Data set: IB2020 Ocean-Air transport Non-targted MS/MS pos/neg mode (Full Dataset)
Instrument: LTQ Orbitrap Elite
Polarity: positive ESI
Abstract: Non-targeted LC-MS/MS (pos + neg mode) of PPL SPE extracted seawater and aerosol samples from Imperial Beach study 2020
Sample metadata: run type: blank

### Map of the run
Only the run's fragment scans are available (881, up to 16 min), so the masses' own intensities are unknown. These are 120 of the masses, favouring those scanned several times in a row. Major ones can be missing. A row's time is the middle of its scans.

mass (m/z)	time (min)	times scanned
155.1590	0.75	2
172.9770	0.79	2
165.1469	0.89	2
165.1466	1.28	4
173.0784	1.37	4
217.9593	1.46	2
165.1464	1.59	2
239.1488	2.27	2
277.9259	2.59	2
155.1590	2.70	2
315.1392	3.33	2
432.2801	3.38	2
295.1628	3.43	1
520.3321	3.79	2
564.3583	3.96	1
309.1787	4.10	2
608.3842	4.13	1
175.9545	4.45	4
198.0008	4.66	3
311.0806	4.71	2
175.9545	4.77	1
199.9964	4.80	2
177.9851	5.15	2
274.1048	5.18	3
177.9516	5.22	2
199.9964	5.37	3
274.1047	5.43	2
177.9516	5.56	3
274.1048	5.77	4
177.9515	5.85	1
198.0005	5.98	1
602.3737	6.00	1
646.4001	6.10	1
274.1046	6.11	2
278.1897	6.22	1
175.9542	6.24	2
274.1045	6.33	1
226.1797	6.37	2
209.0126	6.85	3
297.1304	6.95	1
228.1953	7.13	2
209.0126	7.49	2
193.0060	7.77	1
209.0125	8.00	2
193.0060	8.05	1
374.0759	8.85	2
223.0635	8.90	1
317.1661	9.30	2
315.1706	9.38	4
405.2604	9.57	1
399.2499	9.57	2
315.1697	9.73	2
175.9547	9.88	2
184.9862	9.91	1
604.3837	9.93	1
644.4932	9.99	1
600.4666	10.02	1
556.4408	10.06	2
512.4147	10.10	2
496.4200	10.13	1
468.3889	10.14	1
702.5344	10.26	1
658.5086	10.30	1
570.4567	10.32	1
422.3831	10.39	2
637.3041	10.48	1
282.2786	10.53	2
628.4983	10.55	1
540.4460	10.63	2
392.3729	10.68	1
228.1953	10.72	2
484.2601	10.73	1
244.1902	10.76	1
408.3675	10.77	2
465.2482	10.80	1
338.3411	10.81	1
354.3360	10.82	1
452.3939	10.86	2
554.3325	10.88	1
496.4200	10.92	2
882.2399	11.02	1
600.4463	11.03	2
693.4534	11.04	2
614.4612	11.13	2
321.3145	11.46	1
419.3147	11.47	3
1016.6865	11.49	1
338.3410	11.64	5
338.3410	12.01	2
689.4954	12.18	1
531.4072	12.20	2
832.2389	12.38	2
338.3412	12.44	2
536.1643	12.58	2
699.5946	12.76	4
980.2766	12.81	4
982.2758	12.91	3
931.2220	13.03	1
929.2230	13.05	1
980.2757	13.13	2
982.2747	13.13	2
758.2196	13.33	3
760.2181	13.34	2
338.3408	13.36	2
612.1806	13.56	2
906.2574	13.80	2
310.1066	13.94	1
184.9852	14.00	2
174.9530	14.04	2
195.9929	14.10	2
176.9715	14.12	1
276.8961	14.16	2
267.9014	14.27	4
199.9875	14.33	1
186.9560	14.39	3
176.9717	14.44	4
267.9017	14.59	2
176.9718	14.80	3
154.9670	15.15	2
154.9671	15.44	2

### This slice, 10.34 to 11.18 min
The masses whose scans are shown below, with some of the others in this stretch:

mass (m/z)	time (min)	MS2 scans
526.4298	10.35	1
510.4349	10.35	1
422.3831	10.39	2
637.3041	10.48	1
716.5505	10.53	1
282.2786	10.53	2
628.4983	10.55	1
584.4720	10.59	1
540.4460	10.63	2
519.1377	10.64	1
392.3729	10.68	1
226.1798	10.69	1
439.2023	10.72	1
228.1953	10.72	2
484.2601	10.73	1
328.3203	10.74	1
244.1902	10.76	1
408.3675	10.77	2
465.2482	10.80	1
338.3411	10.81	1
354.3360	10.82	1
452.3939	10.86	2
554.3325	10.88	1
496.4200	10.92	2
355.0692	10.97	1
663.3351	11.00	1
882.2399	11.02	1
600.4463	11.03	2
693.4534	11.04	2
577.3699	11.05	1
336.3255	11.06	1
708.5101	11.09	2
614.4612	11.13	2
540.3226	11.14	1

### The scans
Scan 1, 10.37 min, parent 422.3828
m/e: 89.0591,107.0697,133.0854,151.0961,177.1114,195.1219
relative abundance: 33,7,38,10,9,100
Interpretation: [M+NH4]+ of C23H48O5; a weak lead is 2-[2-[2-(2-pentadecoxyethoxy)ethoxy]ethoxy]ethanol, CCCCCCCCCCCCCCCOCCOCCOCCOCCO or something close to it. (p = 0.52).
Ranked candidates for C23H48O5 [M+NH4]+:
- 2-[2-[2-(2-pentadecoxyethoxy)ethoxy]ethoxy]ethanol, CCCCCCCCCCCCCCCOCCOCCOCCOCCO, p=38%
- not listed, p=62%
Annotated peaks:
- m/z 107.0697 C4H11O3+
- m/z 151.0961 C6H15O4+
- m/z 195.1219 C8H19O5+

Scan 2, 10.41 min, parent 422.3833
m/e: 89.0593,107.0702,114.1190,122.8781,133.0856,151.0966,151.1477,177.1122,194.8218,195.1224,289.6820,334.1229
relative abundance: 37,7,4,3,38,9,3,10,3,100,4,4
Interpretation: [M+NH4]+ of C23H48O5; a weak lead is 2-[2-[2-(2-pentadecoxyethoxy)ethoxy]ethoxy]ethanol, CCCCCCCCCCCCCCCOCCOCCOCCOCCO or something close to it. (p = 0.52).
Ranked candidates for C23H48O5 [M+NH4]+:
- 2-[2-[2-(2-pentadecoxyethoxy)ethoxy]ethoxy]ethanol, CCCCCCCCCCCCCCCOCCOCCOCCOCCO, p=37%
- not listed, p=63%
Annotated peaks:
- m/z 107.0702 C4H11O3+
- m/z 151.0966 C6H15O4+
- m/z 195.1224 C8H19O5+

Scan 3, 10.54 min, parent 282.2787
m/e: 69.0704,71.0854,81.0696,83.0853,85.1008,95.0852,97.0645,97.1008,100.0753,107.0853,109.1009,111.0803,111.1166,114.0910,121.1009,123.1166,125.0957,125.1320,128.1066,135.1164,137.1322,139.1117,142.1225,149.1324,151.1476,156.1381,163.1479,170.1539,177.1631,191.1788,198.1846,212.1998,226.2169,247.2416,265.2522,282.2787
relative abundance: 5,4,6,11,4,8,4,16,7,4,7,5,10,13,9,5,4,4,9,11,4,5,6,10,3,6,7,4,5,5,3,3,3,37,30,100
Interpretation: A weak lead: FA 18:1 amide, C18H35NO, [M+H]+. (p = 0.51).
Annotated peaks:
- m/z 69.0704 C5H9+
- m/z 71.0854 C5H11+
- m/z 81.0696 C6H9+
- m/z 83.0853 C6H11+ (loss of C12H25NO)
- m/z 85.1008 C6H13+ (loss of C12H23NO)
- m/z 95.0852 C7H11+ (loss of C11H25NO)
- m/z 97.0645 C6H9O+ (loss of C12H27N)
- m/z 97.1008 C7H13+ (loss of C11H23NO)
- m/z 100.0753 C5H10NO+ (loss of C13H26)
- m/z 107.0853 C8H11+
- m/z 109.1009 C8H13+ (loss of C10H23NO)
- m/z 111.0803 C7H11O+ (loss of C11H25N)
- m/z 111.1166 C8H15+ (loss of C10H21NO)
- m/z 114.0910 C6H12NO+ (loss of C12H24)
- m/z 121.1009 C9H13+
- m/z 123.1166 C9H15+ (loss of C9H21NO)
- m/z 125.0957 C8H13O+ (loss of C10H23N)
- m/z 125.1320 C9H17+ (loss of C9H19NO)
- m/z 128.1066 C7H14NO+ (loss of C11H22)
- m/z 135.1164 C10H15+
- m/z 137.1322 C10H17+ (loss of C8H19NO)
- m/z 139.1117 C9H15O+ (loss of C9H21N)
- m/z 142.1225 C8H16NO+ (loss of C10H20)
- m/z 149.1324 C11H17+
- m/z 151.1476 C11H19+ (loss of C7H17NO)
- m/z 156.1381 C9H18NO+ (loss of C9H18)
- m/z 170.1539 C10H20NO+ (loss of C8H16)
- m/z 198.1846 C12H24NO+ (loss of C6H12)
- m/z 212.1998 C13H26NO+ (loss of C5H10)
- m/z 247.2416 C18H31+ (loss of H2O + NH3)
- m/z 265.2522 C18H33O+ (loss of NH3)
- m/z 282.2787 C18H36NO+ (precursor)

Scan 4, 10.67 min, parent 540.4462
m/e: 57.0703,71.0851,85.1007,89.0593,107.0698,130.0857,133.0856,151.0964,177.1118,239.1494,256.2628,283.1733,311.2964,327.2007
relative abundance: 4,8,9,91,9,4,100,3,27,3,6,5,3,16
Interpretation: [M+NH4]+ of C28H58O8; a weak lead is CCCCCCCCCCCCCCOCCOCCOCCOCCOCCOCCOCCO or something close to it. (p = 0.58). Likely class: Organooxygen compounds.
Annotated peaks:
- m/z 57.0703 C4H9+
- m/z 71.0851 C5H11+
- m/z 85.1007 C6H13+
- m/z 107.0698 C4H11O3+
- m/z 256.2628 C16H34NO+
- m/z 283.1733 C12H27O7+
- m/z 327.2007 C14H31O8+

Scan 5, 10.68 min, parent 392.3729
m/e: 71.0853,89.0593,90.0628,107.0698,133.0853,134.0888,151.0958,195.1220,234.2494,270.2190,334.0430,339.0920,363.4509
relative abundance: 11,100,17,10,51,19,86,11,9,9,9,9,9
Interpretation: Ion formula probably C22H50NO4+. The call may need more than this one scan. (p = 0.59).
Ranked candidates for C22H46O4 [M+NH4]+:
- 2-[2-(2-hexadecoxyethoxy)ethoxy]ethanol, CCCCCCCCCCCCCCCCOCCOCCOCCO, p=30%
- not listed, p=70%
Annotated peaks:
- m/z 71.0853 C5H11+
- m/z 107.0698 C4H11O3+
- m/z 151.0958 C6H15O4+

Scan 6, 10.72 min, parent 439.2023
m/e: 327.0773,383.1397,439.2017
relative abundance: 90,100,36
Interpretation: Ion C26H32O4P+, likely [M+H]+ of C26H31O4P; structure open. (p = 0.78).
Annotated peaks:
- m/z 327.0773 C18H16O4P+ (loss of C8H16)
- m/z 383.1397 C22H24O4P+ (loss of C4H8)
- m/z 439.2017 C26H32O4P+ (precursor)

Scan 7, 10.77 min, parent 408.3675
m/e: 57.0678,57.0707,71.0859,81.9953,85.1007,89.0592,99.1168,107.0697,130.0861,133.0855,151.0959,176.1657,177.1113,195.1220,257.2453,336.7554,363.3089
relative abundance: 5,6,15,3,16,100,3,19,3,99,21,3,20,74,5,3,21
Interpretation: [M+NH4]+ of C22H46O5; a weak lead is 2-[2-[2-(2-tetradecoxyethoxy)ethoxy]ethoxy]ethanol, CCCCCCCCCCCCCCOCCOCCOCCOCCO or something close to it. (p = 0.63). Likely class: Organooxygen compounds.
Annotated peaks:
- m/z 57.0707 C4H9+
- m/z 71.0859 C5H11+
- m/z 85.1007 C6H13+
- m/z 107.0697 C4H11O3+
- m/z 151.0959 C6H15O4+
- m/z 195.1220 C8H19O5+
- m/z 363.3089 C20H43O5+ (loss of C2H7N)

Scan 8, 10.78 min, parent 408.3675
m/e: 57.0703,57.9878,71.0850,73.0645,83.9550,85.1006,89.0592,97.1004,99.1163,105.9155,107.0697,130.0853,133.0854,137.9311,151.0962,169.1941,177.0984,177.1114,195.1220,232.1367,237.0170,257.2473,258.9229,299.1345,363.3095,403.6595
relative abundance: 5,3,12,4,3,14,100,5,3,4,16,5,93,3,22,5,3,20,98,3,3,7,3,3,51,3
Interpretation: [M+NH4]+ of C22H46O5; a weak lead is 2-[2-[2-(2-tetradecoxyethoxy)ethoxy]ethoxy]ethanol, CCCCCCCCCCCCCCOCCOCCOCCOCCO or something close to it. (p = 0.69). Likely class: Organooxygen compounds.
Annotated peaks:
- m/z 57.0703 C4H9+
- m/z 71.0850 C5H11+
- m/z 85.1006 C6H13+
- m/z 97.1004 C7H13+
- m/z 107.0697 C4H11O3+
- m/z 151.0962 C6H15O4+
- m/z 169.1941 C12H25+
- m/z 195.1220 C8H19O5+
- m/z 363.3095 C20H43O5+ (loss of C2H7N)

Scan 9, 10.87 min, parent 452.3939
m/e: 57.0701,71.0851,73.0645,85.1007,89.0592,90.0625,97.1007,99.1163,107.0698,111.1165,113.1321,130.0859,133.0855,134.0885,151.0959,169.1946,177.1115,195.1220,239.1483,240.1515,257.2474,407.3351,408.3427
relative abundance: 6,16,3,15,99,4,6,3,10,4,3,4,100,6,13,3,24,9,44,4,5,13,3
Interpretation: Likely CCCCCCCCCCCCCCOCCOCCOCCOCCOCCO or a close isomer (C24H50O6, [M+NH4]+). (p = 0.72). Likely class: Organooxygen compounds.
Annotated peaks:
- m/z 57.0701 C4H9+
- m/z 71.0851 C5H11+
- m/z 85.1007 C6H13+
- m/z 97.1007 C7H13+
- m/z 107.0698 C4H11O3+
- m/z 111.1165 C8H15+
- m/z 151.0959 C6H15O4+
- m/z 195.1220 C8H19O5+
- m/z 239.1483 C10H23O6+
- m/z 407.3351 C22H47O6+ (loss of C2H7N)

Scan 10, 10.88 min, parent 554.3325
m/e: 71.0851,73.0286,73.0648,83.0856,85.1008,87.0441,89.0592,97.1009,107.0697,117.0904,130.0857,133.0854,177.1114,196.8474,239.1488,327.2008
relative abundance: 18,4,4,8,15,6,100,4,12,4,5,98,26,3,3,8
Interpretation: Tentative formulas, best first: C29H48NO9+ 0.17.

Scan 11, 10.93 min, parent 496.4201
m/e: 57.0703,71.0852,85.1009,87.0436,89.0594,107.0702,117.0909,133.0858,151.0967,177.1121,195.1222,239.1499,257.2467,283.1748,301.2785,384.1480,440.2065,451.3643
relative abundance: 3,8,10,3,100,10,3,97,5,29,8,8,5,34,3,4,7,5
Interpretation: Ion C26H58NO7+, likely [M+NH4]+ of C26H54O7; structure open. (p = 0.89).
Annotated peaks:
- m/z 71.0852 C5H11+
- m/z 85.1009 C6H13+
- m/z 107.0702 C4H11O3+
- m/z 151.0967 C6H15O4+
- m/z 195.1222 C8H19O5+
- m/z 257.2467 C16H33O2+
- m/z 283.1748 C12H27O7+

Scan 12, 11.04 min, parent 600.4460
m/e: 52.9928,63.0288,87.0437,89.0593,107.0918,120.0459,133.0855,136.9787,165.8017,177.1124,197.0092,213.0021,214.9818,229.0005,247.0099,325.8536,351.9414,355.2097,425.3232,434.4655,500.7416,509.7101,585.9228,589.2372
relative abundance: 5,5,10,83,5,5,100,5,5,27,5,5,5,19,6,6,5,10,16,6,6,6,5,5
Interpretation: Ion formula probably C33H62NO8+.
Annotated peaks:
- m/z 87.0437 C4H7O2+
- m/z 213.0021 C8H5O7+
- m/z 355.2097 C19H31O6+

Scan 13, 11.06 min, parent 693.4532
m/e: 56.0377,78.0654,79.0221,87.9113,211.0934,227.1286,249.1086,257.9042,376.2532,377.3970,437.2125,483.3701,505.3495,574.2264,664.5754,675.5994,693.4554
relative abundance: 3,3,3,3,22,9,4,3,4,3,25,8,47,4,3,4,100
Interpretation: Ion formula probably C37H66NaO10+.
Annotated peaks:
- m/z 211.0934 C9H16NaO4+
- m/z 249.1086 C12H18NaO4+
- m/z 437.2125 C21H34NaO8+
- m/z 693.4554 C37H66NaO10+ (precursor)

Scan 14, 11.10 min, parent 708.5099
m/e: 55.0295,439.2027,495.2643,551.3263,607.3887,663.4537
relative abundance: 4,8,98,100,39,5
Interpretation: Tentative formulas, best first: C44H71NO4P+ 0.21.

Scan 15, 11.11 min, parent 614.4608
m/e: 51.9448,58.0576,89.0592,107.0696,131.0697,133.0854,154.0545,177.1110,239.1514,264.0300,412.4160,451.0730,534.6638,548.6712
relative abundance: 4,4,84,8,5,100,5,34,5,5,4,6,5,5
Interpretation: Tentative formulas, best first: C34H64NO8+ 0.64. Assuming C34H64NO8+: peaks explained: 131.0697 C6H11O3+, 107.0696 C4H11O3+.

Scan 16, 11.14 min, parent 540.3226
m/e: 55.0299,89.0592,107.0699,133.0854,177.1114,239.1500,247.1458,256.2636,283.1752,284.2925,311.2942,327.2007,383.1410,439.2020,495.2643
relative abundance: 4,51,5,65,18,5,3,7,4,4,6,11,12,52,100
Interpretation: Losses from the precursor: C2H7N to 495.2643.

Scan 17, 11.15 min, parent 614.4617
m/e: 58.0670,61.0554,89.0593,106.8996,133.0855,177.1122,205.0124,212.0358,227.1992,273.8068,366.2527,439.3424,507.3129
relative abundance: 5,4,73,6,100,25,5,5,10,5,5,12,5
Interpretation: No confident match or formula.

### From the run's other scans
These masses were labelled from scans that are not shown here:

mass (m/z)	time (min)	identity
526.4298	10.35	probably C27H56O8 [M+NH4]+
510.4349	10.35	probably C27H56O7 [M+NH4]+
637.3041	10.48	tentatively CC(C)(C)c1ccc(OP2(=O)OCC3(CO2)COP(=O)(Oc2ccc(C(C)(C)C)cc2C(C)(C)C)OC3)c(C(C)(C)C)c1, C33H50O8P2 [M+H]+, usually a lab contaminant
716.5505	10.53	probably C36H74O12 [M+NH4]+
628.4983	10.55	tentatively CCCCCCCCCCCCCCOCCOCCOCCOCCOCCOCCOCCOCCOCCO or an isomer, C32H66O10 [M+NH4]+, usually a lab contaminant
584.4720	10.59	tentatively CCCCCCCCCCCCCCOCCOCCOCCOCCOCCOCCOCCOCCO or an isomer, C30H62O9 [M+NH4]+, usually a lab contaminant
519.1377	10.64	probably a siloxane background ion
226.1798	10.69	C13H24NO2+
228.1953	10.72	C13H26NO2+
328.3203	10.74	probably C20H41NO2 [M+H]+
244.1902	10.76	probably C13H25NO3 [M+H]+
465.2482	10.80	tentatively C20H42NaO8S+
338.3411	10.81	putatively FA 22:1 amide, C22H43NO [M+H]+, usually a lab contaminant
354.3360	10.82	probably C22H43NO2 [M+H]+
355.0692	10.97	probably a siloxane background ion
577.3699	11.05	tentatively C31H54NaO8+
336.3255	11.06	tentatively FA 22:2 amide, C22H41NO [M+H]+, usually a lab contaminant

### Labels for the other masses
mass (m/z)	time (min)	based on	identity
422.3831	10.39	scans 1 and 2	tentatively 2-[2-[2-(2-pentadecoxyethoxy)ethoxy]ethoxy]ethanol or an isomer, C23H48O5 [M+NH4]+, usually a lab contaminant
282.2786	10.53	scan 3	tentatively FA 18:1 amide, C18H35NO [M+H]+, usually a lab contaminant
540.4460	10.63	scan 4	tentatively CCCCCCCCCCCCCCOCCOCCOCCOCCOCCOCCOCCO or an isomer, C28H58O8 [M+NH4]+, usually a lab contaminant
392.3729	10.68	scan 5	tentatively C22H50NO4+
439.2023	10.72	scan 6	probably C26H31O4P [M+H]+
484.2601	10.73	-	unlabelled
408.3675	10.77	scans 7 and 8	tentatively 2-[2-[2-(2-tetradecoxyethoxy)ethoxy]ethoxy]ethanol or an isomer, C22H46O5 [M+NH4]+, usually a lab contaminant
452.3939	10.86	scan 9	likely CCCCCCCCCCCCCCOCCOCCOCCOCCOCCO or an isomer, C24H50O6 [M+NH4]+, usually a lab contaminant
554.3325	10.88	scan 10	unlabelled
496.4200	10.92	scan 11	probably C26H54O7 [M+NH4]+, in a PEG-type series, so probably a contaminant
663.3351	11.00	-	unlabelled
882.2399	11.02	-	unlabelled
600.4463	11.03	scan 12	tentatively C33H62NO8+
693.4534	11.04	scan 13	tentatively C37H66NaO10+
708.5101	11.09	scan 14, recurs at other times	unlabelled (perhaps background, or a peak's tail)
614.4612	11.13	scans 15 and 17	unlabelled
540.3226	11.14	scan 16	unlabelled